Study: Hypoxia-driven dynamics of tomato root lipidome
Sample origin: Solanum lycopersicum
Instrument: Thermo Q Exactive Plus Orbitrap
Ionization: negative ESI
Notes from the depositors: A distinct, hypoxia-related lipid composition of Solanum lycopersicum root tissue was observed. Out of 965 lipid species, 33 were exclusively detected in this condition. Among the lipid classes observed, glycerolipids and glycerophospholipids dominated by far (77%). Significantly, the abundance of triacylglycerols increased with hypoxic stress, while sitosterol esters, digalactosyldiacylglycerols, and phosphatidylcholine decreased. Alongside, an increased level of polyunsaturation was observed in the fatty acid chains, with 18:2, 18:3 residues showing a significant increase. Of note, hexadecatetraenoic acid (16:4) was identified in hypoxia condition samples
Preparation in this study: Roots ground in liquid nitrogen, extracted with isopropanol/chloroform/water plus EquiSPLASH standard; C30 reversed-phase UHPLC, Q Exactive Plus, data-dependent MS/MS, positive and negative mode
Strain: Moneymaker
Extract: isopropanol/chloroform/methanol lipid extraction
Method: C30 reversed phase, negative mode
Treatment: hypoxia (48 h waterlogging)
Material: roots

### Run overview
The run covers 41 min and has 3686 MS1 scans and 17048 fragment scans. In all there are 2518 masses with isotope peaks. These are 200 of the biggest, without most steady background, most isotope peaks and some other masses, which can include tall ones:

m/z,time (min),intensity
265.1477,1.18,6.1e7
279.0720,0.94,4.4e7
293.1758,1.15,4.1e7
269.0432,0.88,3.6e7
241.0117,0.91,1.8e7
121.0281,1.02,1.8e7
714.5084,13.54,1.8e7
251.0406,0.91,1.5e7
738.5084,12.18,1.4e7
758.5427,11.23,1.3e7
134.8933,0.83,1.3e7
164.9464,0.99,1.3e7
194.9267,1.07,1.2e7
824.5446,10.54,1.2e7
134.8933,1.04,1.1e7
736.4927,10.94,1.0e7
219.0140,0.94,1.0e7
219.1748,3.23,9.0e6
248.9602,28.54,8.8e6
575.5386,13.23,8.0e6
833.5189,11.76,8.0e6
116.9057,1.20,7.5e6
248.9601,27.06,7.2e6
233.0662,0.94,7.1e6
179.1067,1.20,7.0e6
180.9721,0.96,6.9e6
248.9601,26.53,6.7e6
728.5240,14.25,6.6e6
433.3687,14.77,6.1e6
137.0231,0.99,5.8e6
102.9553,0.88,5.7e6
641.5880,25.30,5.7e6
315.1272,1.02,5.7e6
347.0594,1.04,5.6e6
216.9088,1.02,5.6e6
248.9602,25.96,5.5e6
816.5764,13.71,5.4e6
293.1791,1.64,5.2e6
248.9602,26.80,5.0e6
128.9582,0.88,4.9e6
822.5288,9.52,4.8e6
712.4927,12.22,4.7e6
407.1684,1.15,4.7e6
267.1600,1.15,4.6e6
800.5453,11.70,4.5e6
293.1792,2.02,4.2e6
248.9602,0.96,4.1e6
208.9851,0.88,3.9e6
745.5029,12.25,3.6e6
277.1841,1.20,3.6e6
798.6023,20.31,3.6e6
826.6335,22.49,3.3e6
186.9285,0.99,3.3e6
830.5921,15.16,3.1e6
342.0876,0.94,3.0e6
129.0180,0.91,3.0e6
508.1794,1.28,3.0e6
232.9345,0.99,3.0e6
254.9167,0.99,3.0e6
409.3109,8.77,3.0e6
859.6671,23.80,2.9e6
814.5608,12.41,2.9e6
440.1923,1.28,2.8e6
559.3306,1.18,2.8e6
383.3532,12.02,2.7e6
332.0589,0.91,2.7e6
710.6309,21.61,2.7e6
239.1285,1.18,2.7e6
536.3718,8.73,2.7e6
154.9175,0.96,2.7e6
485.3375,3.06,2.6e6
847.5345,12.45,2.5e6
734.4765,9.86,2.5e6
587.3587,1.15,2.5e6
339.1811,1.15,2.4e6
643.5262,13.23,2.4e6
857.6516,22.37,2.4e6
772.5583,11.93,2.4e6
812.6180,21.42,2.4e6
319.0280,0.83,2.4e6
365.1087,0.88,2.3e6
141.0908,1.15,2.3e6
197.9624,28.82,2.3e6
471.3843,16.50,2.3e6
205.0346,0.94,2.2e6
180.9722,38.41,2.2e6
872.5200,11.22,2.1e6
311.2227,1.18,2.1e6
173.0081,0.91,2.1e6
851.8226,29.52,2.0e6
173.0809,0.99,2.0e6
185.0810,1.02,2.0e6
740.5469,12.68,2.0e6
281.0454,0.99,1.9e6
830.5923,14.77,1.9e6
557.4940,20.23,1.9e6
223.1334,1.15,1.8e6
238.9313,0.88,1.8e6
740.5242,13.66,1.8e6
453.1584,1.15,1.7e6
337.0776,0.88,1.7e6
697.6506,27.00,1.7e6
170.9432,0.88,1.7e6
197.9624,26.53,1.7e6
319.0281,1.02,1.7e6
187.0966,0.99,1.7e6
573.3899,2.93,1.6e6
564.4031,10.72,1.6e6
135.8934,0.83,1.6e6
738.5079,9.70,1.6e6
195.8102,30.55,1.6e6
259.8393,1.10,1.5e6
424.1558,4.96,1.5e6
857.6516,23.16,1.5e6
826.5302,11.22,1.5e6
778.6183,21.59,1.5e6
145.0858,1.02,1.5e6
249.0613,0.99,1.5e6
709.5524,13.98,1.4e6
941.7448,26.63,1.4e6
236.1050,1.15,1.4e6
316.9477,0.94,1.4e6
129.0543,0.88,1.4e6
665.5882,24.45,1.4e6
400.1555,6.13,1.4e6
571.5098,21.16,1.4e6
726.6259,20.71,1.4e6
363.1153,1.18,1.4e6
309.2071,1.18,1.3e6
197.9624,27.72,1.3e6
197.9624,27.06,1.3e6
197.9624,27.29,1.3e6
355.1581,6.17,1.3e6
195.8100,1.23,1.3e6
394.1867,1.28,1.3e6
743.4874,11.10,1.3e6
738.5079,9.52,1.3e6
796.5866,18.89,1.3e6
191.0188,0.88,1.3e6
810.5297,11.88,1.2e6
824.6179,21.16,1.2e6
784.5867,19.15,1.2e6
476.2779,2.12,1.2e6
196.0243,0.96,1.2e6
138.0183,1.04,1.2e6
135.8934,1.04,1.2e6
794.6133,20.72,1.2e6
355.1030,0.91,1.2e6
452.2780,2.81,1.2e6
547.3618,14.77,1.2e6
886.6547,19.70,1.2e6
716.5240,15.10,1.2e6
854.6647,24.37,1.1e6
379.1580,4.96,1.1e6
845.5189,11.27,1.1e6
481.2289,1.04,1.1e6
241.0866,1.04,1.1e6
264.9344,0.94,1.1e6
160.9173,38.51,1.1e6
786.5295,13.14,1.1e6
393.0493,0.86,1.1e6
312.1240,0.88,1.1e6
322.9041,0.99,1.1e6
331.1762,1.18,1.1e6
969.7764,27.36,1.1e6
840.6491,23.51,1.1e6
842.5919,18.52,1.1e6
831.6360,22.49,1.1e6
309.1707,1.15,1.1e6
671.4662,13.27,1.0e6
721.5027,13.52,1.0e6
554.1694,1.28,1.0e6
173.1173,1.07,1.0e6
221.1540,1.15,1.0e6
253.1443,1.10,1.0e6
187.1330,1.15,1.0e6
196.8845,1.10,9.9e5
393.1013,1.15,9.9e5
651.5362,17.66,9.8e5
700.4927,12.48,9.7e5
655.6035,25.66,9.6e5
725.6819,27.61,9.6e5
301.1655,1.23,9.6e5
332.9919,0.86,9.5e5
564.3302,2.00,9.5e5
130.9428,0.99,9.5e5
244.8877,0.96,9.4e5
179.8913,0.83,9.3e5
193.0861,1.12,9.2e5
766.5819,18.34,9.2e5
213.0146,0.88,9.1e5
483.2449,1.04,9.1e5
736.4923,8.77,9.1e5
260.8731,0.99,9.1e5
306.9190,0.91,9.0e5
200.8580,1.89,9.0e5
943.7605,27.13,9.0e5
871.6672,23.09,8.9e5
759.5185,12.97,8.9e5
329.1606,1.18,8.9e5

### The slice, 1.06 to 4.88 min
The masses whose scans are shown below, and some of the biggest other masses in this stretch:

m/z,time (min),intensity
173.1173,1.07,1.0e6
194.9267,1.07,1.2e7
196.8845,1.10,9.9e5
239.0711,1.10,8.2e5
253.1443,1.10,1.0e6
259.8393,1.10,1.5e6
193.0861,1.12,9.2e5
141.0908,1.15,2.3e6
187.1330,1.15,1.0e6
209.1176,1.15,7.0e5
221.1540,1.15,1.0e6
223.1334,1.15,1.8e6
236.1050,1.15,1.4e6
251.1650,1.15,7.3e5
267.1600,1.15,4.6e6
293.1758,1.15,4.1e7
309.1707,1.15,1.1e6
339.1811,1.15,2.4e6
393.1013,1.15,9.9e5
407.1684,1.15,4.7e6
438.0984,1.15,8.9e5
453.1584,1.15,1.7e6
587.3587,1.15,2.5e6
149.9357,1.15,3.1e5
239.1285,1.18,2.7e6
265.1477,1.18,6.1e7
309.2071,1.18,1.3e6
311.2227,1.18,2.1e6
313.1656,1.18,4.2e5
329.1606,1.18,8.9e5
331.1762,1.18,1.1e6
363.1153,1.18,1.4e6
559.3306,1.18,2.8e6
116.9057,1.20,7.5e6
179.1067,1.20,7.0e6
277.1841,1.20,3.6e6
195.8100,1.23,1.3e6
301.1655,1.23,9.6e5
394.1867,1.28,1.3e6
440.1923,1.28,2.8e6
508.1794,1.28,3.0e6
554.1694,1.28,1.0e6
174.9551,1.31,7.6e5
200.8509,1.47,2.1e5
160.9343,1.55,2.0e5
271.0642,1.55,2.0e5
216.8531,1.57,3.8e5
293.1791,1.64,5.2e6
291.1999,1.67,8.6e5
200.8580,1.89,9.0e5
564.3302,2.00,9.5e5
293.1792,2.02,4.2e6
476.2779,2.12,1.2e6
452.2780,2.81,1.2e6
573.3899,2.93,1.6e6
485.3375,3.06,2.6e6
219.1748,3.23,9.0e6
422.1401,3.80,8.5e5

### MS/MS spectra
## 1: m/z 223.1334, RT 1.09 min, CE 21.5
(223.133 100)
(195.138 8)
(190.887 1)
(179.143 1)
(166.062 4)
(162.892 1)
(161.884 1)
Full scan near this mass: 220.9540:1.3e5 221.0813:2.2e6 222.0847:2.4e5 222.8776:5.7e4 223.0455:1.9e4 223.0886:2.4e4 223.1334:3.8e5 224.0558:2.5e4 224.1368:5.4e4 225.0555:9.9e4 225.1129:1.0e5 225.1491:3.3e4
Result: Likely formula C13H20O3 ([M-H]-, ion C13H19O3-). This scan alone may not settle the call. Estimated probability 0.88.
Peak formulas, by exact mass:
  223.133 = C13H19O3- (precursor)
  195.138 = C12H19O2- (CO lost)
  179.143 = C12H19O- (CO2 lost)

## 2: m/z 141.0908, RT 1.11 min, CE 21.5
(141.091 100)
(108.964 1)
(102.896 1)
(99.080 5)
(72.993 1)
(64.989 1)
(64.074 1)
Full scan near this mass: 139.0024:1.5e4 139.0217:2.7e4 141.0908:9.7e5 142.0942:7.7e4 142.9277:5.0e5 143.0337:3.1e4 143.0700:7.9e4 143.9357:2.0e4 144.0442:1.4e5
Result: Precursor loses C2H2O to 99.080.

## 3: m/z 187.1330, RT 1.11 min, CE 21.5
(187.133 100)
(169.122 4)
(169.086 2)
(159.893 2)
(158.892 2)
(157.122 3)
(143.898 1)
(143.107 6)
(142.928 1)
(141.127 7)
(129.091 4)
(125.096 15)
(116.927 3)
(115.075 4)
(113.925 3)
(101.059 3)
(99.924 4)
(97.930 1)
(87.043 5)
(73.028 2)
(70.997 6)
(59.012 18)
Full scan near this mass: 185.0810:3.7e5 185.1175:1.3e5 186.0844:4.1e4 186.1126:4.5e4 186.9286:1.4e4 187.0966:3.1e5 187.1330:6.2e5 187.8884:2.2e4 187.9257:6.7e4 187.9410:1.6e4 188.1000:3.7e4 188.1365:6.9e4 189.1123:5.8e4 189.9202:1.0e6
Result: Precursor loses H2O to 169.122, CH2O to 157.122, CH2O2 to 141.127.

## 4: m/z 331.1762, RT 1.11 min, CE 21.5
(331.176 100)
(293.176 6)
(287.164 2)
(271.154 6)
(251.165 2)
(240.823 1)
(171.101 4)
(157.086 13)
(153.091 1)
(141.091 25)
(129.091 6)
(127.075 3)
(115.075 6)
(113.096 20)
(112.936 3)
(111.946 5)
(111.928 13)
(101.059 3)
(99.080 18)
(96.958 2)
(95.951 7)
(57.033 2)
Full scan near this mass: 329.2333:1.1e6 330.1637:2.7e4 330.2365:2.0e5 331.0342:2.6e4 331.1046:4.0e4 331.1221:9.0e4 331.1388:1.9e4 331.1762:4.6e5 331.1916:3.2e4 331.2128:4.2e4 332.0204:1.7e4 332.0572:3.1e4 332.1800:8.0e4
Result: Ion formula probably C16H27O7-. Another ion of the same compound would help confirm this.

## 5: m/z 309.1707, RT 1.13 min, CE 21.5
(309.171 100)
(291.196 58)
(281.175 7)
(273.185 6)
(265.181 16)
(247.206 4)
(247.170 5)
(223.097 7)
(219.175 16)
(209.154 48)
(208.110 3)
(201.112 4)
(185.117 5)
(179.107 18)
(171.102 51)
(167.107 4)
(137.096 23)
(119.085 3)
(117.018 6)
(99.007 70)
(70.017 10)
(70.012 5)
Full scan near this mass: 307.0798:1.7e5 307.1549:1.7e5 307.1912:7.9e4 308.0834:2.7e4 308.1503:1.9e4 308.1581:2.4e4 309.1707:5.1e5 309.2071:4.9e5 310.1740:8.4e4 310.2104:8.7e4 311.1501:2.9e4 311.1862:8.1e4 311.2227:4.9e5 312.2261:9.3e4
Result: Ion formula C17H25O5-; adduct and structure open. This scan alone may not settle the call.

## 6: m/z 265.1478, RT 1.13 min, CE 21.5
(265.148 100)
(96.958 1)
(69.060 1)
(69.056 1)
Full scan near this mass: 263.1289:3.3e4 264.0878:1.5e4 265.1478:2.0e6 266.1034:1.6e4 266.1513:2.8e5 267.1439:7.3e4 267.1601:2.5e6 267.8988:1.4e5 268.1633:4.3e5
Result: Ion formula C12H25O4S-; adduct and structure open. This scan alone may not settle the call.

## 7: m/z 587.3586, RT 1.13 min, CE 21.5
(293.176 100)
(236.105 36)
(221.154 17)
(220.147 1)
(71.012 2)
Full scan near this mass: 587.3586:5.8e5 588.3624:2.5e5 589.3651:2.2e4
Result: Ion formula probably C34H51O8-. Estimated probability 0.77.
Peak formulas, by exact mass:
  293.176 = C17H25O4-
  236.105 = C13H16O4-•
  221.154 = C14H21O2-

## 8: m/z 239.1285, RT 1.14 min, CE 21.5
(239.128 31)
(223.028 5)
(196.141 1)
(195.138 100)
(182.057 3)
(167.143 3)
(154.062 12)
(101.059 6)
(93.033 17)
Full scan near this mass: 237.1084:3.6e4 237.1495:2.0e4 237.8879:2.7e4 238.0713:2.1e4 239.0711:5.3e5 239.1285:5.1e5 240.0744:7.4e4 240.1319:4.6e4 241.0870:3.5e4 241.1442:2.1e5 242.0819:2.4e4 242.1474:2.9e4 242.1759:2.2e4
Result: Likely formula C13H20O4 ([M-H]-, ion C13H19O4-). This scan alone may not settle the call. Estimated probability 0.81. The spectrum may be mixed.
Peak formulas, by exact mass:
  239.128 = C13H19O4- (precursor)
  195.138 = C12H19O2- (CO2 lost)

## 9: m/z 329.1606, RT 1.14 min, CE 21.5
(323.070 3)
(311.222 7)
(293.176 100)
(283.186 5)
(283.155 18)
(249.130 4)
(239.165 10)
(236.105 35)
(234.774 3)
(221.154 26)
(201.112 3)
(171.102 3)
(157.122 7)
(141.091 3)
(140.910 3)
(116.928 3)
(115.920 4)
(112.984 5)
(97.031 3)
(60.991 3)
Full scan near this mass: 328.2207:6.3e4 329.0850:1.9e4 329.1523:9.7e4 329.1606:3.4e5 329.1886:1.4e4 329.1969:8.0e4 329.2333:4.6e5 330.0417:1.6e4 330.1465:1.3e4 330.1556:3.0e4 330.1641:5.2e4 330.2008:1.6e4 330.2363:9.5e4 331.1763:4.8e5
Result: Ion formula C16H25O7-; adduct and structure open. This scan alone may not settle the call. The spectrum may be mixed.

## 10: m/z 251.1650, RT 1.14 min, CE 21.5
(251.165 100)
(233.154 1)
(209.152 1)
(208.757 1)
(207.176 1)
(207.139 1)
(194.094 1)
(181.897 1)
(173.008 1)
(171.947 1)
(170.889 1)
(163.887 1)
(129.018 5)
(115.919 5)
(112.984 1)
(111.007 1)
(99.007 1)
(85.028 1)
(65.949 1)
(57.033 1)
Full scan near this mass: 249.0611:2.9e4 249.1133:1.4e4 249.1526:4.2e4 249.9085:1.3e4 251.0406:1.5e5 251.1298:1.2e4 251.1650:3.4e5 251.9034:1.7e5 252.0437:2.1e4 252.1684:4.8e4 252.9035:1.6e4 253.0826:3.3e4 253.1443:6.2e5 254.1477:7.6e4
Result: Ion formula probably C15H23O3-. This scan alone may not settle the call. The spectrum may be mixed.

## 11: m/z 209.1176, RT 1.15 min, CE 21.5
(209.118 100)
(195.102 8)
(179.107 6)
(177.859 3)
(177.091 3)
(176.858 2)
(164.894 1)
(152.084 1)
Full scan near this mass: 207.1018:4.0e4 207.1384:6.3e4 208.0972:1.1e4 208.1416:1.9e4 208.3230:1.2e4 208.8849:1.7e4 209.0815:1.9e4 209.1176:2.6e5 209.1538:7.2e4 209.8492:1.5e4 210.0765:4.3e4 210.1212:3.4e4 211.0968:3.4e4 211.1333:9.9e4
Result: Ion formula probably C12H17O3-. This scan alone may not settle the call. Estimated probability 0.78.
Peak formulas, by exact mass:
  209.118 = C12H17O3- (precursor)
  195.102 = C11H15O3- (CH2 lost)
  179.107 = C11H15O2- (CH2O lost)

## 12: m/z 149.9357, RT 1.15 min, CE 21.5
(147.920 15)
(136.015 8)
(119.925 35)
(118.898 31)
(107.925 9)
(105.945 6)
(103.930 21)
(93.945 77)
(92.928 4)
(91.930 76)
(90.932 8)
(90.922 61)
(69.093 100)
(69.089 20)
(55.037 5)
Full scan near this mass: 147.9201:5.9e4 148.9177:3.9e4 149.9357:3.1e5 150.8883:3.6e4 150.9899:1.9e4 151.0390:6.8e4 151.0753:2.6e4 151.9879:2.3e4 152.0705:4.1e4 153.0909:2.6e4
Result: Reads as inorganic or metal-containing ion. Estimated probability 0.80.

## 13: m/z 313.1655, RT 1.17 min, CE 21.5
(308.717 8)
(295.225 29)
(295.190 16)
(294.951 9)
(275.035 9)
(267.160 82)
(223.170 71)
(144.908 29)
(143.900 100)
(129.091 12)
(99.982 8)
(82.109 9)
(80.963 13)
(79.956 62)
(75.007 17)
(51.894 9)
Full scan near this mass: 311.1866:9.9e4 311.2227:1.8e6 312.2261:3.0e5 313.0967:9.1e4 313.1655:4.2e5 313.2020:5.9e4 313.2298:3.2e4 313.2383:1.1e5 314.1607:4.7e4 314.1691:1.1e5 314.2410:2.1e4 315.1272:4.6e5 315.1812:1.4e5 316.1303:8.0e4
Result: Ion formula probably C16H25O6-.

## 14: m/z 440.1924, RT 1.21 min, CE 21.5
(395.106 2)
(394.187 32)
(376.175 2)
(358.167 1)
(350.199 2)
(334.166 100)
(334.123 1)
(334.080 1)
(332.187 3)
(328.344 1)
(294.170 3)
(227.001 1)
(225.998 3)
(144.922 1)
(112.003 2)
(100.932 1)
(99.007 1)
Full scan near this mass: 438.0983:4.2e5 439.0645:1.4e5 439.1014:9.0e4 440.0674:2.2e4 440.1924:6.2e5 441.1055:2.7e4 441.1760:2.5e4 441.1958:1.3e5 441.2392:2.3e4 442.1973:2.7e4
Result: Ion formula C21H30NO9-; adduct and structure open. Estimated probability 1.00.
Peak formulas, by exact mass:
  394.187 = C20H28NO7- (CH2O2 lost)
  334.166 = C18H24NO5- (C3H6O4 lost)

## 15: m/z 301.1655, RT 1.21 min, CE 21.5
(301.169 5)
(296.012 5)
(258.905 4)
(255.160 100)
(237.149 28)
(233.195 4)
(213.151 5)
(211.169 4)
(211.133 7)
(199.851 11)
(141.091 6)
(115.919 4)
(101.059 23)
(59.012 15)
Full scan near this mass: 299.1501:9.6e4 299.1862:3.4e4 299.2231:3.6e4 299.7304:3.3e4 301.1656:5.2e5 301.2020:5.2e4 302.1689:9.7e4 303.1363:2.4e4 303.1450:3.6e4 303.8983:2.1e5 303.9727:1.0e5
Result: Ion formula C15H25O6-; adduct and structure open. Estimated probability 0.99.
Peak formulas, by exact mass:
  301.169 = C15H25O6- (precursor)
  255.160 = C14H23O4- (CH2O2 lost)
  237.149 = C14H21O3- (CH2O2 + H2O lost)
  211.133 = C12H19O3- (C3H6O3 lost)

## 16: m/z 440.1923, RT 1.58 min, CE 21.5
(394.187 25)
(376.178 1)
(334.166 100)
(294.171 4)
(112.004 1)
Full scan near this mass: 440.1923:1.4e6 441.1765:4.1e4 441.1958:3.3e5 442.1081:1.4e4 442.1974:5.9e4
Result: Ion formula C21H30NO9-; adduct and structure open. Estimated probability 1.00.
Peak formulas, by exact mass:
  394.187 = C20H28NO7- (CH2O2 lost)
  334.166 = C18H24NO5- (C3H6O4 lost)

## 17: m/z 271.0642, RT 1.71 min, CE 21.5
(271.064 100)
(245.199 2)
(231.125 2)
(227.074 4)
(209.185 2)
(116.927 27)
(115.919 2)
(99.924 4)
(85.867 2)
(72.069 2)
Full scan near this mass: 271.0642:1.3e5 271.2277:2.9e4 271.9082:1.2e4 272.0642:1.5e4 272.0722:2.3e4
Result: Reads as inorganic or metal-containing ion. Estimated probability 0.80.

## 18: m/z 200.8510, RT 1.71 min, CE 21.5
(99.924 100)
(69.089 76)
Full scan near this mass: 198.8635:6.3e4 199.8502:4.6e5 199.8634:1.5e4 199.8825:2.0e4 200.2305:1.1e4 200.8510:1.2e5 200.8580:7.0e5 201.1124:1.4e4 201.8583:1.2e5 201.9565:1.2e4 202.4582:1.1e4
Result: Reads as inorganic or metal-containing ion. This scan alone may not settle the call. Estimated probability 0.78. The spectrum may be mixed.

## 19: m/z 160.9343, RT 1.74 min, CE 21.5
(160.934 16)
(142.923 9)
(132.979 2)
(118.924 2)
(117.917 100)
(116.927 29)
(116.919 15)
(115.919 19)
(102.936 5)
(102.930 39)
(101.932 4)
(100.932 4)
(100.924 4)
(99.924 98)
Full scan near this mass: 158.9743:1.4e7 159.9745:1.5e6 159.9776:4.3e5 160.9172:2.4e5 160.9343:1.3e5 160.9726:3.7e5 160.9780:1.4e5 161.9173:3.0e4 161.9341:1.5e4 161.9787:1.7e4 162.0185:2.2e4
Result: Reads as inorganic or metal-containing ion. Estimated probability 0.80. The spectrum may be mixed.

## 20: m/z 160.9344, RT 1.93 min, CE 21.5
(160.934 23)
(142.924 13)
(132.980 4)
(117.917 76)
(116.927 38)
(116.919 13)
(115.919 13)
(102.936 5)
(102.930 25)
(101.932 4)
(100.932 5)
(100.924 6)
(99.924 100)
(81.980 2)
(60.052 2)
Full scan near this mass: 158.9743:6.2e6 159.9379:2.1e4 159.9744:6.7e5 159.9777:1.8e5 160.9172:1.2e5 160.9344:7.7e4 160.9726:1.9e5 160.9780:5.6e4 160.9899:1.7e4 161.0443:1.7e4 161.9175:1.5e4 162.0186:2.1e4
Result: Reads as inorganic or metal-containing ion. Estimated probability 0.80. The spectrum may be mixed.

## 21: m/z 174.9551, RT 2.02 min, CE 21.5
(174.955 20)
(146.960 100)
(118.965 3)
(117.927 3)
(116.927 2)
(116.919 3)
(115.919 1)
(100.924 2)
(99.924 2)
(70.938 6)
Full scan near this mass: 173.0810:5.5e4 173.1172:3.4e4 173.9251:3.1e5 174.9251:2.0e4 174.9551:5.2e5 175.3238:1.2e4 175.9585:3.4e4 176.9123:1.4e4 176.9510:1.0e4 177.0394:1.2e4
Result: Reads as inorganic or metal-containing ion. Estimated probability 0.80.

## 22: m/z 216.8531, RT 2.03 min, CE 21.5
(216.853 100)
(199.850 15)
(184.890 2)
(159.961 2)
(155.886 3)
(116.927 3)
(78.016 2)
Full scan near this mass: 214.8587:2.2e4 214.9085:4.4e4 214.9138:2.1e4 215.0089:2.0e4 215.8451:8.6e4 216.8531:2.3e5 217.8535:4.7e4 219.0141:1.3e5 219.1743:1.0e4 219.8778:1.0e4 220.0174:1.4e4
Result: Reads as inorganic or metal-containing ion. Estimated probability 0.80.

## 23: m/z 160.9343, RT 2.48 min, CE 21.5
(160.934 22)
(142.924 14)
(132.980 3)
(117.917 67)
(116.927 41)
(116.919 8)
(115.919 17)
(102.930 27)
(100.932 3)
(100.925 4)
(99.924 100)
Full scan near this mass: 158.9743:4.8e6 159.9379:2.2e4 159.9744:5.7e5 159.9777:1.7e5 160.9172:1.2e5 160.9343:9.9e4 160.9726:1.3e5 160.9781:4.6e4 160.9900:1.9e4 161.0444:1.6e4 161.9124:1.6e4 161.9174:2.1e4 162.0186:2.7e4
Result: Reads as inorganic or metal-containing ion. Estimated probability 0.80. The spectrum may be mixed.

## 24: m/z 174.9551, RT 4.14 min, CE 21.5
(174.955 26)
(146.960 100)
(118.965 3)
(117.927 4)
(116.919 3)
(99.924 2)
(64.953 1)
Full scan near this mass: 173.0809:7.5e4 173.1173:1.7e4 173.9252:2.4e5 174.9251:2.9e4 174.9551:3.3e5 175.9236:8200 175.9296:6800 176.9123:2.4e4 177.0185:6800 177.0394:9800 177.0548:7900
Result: Reads as inorganic or metal-containing ion. Estimated probability 0.80.

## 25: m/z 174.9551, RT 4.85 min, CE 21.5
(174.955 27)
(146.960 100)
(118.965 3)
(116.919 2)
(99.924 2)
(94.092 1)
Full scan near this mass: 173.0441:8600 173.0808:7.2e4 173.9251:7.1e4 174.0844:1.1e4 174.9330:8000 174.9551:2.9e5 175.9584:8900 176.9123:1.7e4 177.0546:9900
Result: Reads as inorganic or metal-containing ion. Estimated probability 0.80.

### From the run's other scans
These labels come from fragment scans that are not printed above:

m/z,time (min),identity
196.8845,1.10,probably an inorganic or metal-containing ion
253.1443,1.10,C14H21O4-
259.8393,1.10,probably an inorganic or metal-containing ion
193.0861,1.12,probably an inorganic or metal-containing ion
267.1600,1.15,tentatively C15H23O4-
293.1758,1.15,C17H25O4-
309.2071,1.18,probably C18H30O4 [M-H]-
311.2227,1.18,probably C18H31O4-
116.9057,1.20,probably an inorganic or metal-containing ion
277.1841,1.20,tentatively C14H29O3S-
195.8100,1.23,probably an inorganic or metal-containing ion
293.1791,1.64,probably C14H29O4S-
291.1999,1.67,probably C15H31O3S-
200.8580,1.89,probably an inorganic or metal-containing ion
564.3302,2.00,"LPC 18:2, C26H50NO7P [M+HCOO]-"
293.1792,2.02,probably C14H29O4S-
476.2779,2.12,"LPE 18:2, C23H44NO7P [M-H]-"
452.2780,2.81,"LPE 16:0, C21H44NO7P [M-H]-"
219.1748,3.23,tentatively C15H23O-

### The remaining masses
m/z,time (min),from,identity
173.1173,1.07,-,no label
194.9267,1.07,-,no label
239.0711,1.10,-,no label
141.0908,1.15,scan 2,no label
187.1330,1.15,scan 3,no label
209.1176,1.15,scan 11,tentatively C12H17O3-
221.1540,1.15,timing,probably an in-source fragment of the molecule that gives 587.3587 (tentatively C34H51O8-)
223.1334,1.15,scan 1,probably C13H20O3 [M-H]-
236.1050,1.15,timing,probably an in-source fragment of the molecule that gives 587.3587 (tentatively C34H51O8-)
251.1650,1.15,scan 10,tentatively C15H23O3- (the spectrum may be mixed)
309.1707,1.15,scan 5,probably C17H25O5-
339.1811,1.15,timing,probably [M+HCOO]- of the molecule that gives 293.1758 (C17H26O4)
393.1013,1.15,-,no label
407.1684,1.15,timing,probably [M+CF3COO]- of the molecule that gives 293.1758 (C17H26O4)
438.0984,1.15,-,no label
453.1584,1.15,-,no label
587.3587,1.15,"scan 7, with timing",probably [2M-H]- of the molecule that gives 293.1758 (C17H26O4)
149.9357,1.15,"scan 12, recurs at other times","probably an inorganic or metal-containing ion (perhaps background, or a peak's tail)"
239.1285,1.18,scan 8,probably C13H20O4 [M-H]- (the spectrum may be mixed)
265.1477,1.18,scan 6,probably C12H25O4S-
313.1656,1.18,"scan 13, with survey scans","probably an isotope peak of 311.1686, and not the ion that its scan alone suggests"
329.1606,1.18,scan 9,probably C16H25O7- (the spectrum may be mixed)
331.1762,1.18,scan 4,tentatively C16H27O7-
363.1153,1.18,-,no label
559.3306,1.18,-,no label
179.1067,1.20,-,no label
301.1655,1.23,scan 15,C15H25O6-
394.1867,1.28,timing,probably [M-H]- of the molecule that gives 440.1923 (C20H29NO7)
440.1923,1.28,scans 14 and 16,"C21H30NO9-, which with 394.1867 and 508.1794 fits [M+HCOO]- of C20H29NO7"
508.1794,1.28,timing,probably [M+HCOO+HCOONa]- of the molecule that gives 440.1923 (C20H29NO7)
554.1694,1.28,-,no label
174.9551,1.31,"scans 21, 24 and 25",probably an inorganic or metal-containing ion
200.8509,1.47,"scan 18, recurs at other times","probably an inorganic or metal-containing ion (perhaps background, or a peak's tail)"
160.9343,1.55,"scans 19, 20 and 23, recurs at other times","probably an inorganic or metal-containing ion (perhaps background, or a peak's tail)"
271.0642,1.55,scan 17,probably an inorganic or metal-containing ion
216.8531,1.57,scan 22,probably an inorganic or metal-containing ion
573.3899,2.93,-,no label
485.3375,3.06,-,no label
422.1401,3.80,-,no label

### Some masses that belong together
- At 1.15 min, 4 masses probably come from one molecule, C17H26O4: 293.1758 [M-H]-, 339.1811 [M+HCOO]-, 407.1684 [M+CF3COO]- and 587.3587 [2M-H]-.
- At 1.28 min, 3 masses probably come from one molecule, C20H29NO7: 440.1923 [M+HCOO]-, 394.1867 [M-H]- and 508.1794 [M+HCOO+HCOONa]-.